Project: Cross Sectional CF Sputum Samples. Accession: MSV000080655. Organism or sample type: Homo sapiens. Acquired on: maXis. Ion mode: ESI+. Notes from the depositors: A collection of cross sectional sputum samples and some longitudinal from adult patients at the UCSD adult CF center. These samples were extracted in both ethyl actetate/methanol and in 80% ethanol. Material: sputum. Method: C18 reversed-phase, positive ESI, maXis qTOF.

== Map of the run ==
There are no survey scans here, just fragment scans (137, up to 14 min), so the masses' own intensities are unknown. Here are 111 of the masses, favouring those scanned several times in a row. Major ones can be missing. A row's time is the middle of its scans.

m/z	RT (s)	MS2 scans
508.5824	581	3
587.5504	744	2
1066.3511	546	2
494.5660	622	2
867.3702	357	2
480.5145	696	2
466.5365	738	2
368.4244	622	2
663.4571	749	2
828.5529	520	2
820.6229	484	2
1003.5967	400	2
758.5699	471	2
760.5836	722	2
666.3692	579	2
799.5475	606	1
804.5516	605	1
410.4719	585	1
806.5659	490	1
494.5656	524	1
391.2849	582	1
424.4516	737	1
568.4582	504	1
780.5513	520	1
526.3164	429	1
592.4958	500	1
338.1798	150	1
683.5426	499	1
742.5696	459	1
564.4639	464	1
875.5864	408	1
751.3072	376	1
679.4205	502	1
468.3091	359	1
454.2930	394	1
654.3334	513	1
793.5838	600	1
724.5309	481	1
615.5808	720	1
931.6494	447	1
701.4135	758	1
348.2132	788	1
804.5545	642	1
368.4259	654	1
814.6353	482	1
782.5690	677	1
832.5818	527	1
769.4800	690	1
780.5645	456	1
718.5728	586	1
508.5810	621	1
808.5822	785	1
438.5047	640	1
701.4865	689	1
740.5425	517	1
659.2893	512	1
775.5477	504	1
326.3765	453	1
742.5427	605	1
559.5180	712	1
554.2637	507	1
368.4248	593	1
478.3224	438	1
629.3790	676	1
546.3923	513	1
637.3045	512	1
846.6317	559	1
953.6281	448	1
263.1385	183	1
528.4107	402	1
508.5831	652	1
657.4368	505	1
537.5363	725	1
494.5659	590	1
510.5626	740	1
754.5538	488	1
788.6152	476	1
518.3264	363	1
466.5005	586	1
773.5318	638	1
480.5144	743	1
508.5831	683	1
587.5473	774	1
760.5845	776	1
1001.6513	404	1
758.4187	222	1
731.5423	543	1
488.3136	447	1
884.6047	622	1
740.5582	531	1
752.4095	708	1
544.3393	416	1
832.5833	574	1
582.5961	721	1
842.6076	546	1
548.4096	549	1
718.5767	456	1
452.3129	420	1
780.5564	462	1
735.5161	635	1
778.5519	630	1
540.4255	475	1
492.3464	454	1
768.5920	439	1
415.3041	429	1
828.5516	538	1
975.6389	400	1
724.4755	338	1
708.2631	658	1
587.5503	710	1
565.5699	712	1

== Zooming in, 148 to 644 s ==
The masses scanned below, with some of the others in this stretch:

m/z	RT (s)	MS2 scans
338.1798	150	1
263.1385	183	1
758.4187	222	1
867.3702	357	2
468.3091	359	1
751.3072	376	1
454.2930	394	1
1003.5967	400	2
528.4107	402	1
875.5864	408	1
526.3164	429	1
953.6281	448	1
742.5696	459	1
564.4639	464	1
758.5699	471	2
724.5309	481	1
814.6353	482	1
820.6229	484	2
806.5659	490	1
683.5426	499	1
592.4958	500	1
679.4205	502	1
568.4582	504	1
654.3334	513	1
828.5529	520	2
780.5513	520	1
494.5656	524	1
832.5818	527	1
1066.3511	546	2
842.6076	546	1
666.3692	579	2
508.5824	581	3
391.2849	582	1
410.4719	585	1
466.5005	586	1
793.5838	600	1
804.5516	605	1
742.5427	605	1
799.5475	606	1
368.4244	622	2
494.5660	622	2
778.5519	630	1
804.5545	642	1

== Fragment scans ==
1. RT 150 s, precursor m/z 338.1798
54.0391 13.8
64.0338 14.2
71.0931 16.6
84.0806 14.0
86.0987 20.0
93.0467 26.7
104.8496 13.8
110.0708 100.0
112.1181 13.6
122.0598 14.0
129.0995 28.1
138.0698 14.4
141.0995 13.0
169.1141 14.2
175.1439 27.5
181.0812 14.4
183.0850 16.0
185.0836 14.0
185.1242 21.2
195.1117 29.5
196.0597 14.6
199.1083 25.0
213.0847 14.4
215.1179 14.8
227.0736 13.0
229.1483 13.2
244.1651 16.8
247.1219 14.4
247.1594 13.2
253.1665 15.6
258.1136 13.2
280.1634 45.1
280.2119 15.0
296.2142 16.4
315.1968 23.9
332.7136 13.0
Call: Fragments with one fitting formula: 110.0708 C5H8N3+, 84.0806 C5H10N+. Commonly read as 110.0708 (histidine immonium), though other structures fit.

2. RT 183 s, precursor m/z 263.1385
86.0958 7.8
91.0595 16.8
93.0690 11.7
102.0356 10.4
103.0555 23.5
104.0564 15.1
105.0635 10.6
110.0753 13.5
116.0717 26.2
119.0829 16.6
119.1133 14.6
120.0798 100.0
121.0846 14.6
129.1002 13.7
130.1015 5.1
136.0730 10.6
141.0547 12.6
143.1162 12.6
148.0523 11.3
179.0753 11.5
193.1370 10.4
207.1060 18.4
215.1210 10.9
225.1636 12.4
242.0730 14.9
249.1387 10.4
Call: Ion C14H19N2O3+, likely [M+H]+ of C14H18N2O3; structure open.

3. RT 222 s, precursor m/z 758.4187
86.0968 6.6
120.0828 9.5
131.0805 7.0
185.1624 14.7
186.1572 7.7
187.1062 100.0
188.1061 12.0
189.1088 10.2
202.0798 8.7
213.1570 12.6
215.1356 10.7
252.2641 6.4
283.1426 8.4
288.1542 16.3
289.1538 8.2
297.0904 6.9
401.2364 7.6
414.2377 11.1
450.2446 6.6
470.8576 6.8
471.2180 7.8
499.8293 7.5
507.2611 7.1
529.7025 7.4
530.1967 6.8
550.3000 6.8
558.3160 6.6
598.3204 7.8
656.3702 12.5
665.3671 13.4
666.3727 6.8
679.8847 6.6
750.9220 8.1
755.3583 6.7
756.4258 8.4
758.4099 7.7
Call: Fragments with one fitting formula: 131.0805 C5H11N2O2+, 86.0968 C5H12N+.

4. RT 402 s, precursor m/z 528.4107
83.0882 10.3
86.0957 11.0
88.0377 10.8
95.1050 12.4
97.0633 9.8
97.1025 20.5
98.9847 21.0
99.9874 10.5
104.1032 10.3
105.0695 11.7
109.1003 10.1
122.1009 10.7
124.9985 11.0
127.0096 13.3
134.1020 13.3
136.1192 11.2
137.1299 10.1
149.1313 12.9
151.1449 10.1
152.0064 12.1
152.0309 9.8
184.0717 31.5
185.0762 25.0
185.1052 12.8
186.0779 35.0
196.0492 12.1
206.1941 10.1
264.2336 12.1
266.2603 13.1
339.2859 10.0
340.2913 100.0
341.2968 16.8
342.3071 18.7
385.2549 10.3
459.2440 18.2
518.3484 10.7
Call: Fragments with one fitting formula: 105.0695 C8H9+, 86.0957 C5H12N+.

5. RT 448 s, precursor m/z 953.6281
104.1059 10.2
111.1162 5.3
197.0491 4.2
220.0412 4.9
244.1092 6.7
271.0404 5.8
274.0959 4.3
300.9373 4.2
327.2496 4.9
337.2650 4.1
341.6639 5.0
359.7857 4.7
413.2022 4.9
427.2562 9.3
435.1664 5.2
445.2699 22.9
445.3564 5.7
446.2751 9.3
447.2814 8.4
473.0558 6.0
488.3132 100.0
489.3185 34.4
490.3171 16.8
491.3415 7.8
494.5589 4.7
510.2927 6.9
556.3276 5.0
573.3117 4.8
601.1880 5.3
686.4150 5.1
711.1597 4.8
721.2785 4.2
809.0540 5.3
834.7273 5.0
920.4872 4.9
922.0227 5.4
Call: Tentative composition C46H96N2NaO12P2+. Another ion of the same compound would help confirm this.
Fragment ions: m/z 104.1059 C5H14NO+; m/z 111.1162 C8H15+; m/z 327.2496 C17H36NaO4+

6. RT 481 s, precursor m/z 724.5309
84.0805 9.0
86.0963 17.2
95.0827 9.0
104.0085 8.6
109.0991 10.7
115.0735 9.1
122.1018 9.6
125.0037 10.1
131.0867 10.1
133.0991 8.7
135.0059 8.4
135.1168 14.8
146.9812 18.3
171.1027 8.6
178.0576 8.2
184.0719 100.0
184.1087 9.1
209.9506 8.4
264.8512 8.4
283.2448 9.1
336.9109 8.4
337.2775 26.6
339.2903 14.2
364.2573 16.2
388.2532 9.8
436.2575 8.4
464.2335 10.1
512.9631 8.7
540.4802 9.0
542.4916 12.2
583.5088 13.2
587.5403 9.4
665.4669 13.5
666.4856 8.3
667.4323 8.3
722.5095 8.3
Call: Fragments with one fitting formula: 135.1168 C10H15+, 86.0963 C5H12N+, 84.0805 C5H10N+.

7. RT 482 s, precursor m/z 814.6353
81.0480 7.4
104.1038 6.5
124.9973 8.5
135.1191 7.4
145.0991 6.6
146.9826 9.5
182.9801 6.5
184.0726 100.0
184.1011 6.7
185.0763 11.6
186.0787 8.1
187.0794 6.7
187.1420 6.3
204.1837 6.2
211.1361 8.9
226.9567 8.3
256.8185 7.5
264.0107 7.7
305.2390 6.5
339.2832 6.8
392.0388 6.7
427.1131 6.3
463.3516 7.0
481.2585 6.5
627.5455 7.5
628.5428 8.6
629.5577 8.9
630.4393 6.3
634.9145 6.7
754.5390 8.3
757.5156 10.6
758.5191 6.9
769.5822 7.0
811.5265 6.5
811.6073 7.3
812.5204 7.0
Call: Ion C46H89NO8P+, likely [M+H]+ of C46H88NO8P; structure open. Class: Glycerophospholipids.
Fragment ions: m/z 463.3516 C25H52O5P+; m/z 627.5455 C38H76O4P+; m/z 628.5428 C37H75NO4P+

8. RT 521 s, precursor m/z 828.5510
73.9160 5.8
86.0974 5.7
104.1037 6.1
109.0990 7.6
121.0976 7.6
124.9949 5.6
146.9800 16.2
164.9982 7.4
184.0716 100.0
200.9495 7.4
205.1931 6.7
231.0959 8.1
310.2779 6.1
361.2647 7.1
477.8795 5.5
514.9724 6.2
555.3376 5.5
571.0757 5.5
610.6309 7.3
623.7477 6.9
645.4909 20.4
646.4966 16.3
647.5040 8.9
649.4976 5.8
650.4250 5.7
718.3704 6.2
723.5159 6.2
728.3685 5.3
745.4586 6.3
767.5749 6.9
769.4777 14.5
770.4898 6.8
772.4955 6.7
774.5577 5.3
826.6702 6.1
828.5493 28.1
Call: Tentative composition C48H79NO8P+. Class: Glycerophospholipids.
Fragment ions: m/z 86.0974 C5H12N+; m/z 769.4777 C45H70O8P+ (C3H9N lost); m/z 772.4955 C44H71NO8P+ (C4H8 lost); m/z 828.5493 precursor

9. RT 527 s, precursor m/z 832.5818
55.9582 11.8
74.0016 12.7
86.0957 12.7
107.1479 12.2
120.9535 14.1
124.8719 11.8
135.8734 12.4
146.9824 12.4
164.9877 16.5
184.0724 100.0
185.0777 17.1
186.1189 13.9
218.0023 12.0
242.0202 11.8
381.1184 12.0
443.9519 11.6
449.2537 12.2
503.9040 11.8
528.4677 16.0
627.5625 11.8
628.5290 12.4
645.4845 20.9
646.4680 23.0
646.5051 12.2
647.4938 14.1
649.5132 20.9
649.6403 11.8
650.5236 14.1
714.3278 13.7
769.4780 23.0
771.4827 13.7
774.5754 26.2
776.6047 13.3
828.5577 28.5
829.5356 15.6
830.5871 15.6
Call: Tentative composition C48H83NO8P+.

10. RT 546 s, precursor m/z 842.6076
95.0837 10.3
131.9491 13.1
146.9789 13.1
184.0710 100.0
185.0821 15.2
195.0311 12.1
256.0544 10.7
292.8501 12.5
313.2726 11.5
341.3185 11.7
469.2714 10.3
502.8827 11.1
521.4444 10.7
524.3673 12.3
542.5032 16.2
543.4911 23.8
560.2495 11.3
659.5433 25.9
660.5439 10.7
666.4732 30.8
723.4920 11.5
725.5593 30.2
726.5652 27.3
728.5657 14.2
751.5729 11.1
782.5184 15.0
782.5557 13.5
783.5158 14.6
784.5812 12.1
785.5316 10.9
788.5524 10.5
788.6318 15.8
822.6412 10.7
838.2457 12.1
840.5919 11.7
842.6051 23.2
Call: Tentative composition C48H86NNaO7P+. Another ion of the same compound would help confirm this.
Fragment ions: m/z 256.0544 C5H16NNaO7P+; m/z 313.2726 C19H37O3+; m/z 659.5433 C45H71O3+; m/z 751.5729 C46H81NaO4P+ (C2H5NO3 lost); m/z 782.5557 C46H80NaO6P+•; m/z 784.5812 C48H81O6P+•; m/z 785.5316 C44H77NNaO7P+•; m/z 788.5524 C44H80NNaO7P+ (C4H6 lost); m/z 842.6051 precursor

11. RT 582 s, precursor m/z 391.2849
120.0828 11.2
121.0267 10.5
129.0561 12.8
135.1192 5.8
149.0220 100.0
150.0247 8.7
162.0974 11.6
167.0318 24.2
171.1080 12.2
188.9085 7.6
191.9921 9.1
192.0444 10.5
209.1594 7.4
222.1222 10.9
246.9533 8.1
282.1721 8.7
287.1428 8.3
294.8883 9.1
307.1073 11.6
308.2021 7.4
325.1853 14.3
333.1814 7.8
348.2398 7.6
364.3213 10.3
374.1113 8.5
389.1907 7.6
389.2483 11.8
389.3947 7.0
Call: Ion C24H39O4+, likely [M+H]+ of C24H38O4; structure open. Much of the strong signal is not assigned to this ion.

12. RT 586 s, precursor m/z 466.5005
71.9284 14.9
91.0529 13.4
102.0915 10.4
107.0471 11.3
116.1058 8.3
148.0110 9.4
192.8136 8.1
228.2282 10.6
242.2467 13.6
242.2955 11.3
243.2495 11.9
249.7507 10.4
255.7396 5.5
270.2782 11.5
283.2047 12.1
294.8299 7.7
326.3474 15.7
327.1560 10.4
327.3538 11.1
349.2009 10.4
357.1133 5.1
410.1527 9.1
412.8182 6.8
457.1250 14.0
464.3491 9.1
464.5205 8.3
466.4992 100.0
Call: Tentative composition C31H64NO+. This scan alone may not settle the call.

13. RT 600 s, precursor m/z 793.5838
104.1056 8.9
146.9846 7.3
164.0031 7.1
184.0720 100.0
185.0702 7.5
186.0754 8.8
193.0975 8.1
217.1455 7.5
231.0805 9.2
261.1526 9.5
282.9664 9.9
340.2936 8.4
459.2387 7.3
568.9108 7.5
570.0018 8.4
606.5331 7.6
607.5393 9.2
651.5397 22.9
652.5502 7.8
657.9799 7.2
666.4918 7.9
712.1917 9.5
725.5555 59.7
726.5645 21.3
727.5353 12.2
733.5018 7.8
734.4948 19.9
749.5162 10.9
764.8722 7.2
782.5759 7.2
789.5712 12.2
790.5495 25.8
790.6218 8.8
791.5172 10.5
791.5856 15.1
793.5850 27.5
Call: Tentative composition C45H82N2O7P+.
Fragment ions: m/z 146.9846 C4H4O4P+; m/z 185.0702 C11H9N2O+; m/z 231.0805 C17H11O+; m/z 725.5555 C41H78N2O6P+ (C4H4O lost); m/z 727.5353 C40H76N2O7P+ (C5H6 lost); m/z 793.5850 precursor

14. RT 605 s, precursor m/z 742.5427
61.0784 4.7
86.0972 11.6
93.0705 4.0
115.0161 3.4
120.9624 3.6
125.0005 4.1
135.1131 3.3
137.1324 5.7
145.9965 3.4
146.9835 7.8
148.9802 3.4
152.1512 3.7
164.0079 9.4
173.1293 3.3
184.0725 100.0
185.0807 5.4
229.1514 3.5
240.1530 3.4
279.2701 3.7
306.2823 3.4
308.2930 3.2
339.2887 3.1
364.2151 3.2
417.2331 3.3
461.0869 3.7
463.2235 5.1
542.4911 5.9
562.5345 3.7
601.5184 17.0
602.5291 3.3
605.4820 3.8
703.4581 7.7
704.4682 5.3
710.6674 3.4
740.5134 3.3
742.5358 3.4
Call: Fragments with one fitting formula: 137.1324 C10H17+, 86.0972 C5H12N+.

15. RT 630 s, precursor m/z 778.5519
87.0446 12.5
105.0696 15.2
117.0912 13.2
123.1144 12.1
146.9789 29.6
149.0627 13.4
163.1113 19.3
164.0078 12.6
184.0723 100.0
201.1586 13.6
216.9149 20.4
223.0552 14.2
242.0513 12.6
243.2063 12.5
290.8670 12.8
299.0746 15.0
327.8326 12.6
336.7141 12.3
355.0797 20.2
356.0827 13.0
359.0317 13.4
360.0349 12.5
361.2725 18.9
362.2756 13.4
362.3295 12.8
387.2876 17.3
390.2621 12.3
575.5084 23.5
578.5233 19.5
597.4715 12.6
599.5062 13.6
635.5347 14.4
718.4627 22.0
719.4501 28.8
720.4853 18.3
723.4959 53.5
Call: Fragments with one fitting formula: 105.0696 C8H9+, 87.0446 C4H7O2+.

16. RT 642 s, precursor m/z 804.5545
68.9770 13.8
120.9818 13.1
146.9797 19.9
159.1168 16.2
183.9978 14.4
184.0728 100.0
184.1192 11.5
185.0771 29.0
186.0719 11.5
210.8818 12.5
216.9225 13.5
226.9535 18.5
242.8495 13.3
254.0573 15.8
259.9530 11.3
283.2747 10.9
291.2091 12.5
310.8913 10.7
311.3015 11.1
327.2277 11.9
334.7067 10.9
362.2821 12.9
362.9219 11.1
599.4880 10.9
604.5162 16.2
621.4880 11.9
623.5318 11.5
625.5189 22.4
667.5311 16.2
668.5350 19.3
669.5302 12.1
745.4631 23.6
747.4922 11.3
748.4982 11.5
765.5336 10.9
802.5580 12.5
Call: Likely the lipid PC 38:7 (C46H78NO8P, [M+H]+).
Fragment ions: m/z 159.1168 C12H15+; m/z 254.0573 C11H13NO4P+; m/z 327.2277 C15H36O5P+; m/z 668.5350 C39H75NO5P+; m/z 747.4922 C43H72O8P+ (C3H7N lost); m/z 748.4982 C43H73O8P+•; m/z 765.5336 C43H76NO8P+•

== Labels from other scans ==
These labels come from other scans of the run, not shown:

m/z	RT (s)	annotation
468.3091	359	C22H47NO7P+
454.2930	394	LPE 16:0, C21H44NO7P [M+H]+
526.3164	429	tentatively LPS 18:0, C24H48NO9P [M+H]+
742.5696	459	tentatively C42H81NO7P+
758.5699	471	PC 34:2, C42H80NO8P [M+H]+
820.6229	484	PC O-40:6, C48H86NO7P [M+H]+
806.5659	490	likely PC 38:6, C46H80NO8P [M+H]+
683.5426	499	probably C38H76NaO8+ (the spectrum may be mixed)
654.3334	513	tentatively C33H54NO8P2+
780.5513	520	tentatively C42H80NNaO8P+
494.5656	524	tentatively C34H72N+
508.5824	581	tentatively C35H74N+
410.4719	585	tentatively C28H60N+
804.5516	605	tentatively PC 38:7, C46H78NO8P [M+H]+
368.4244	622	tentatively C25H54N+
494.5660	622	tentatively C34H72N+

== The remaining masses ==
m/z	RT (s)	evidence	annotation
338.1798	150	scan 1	unknown
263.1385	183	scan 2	probably C14H18N2O3 [M+H]+
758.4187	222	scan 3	unknown
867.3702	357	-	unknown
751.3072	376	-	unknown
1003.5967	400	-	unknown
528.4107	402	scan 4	unknown
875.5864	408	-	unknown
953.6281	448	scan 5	tentatively C46H96N2NaO12P2+
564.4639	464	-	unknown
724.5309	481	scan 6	unknown
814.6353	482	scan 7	probably C46H88NO8P [M+H]+
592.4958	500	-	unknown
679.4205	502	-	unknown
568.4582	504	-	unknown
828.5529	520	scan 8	tentatively C48H79NO8P+
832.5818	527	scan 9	tentatively C48H83NO8P+
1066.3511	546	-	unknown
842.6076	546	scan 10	tentatively C48H86NNaO7P+
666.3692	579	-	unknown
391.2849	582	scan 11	probably C24H38O4 [M+H]+ (the spectrum may be mixed)
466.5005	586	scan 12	tentatively C31H64NO+
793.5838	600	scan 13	tentatively C45H82N2O7P+
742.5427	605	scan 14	unknown
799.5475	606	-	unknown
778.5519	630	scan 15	unknown
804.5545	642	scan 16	likely PC 38:7, C46H78NO8P [M+H]+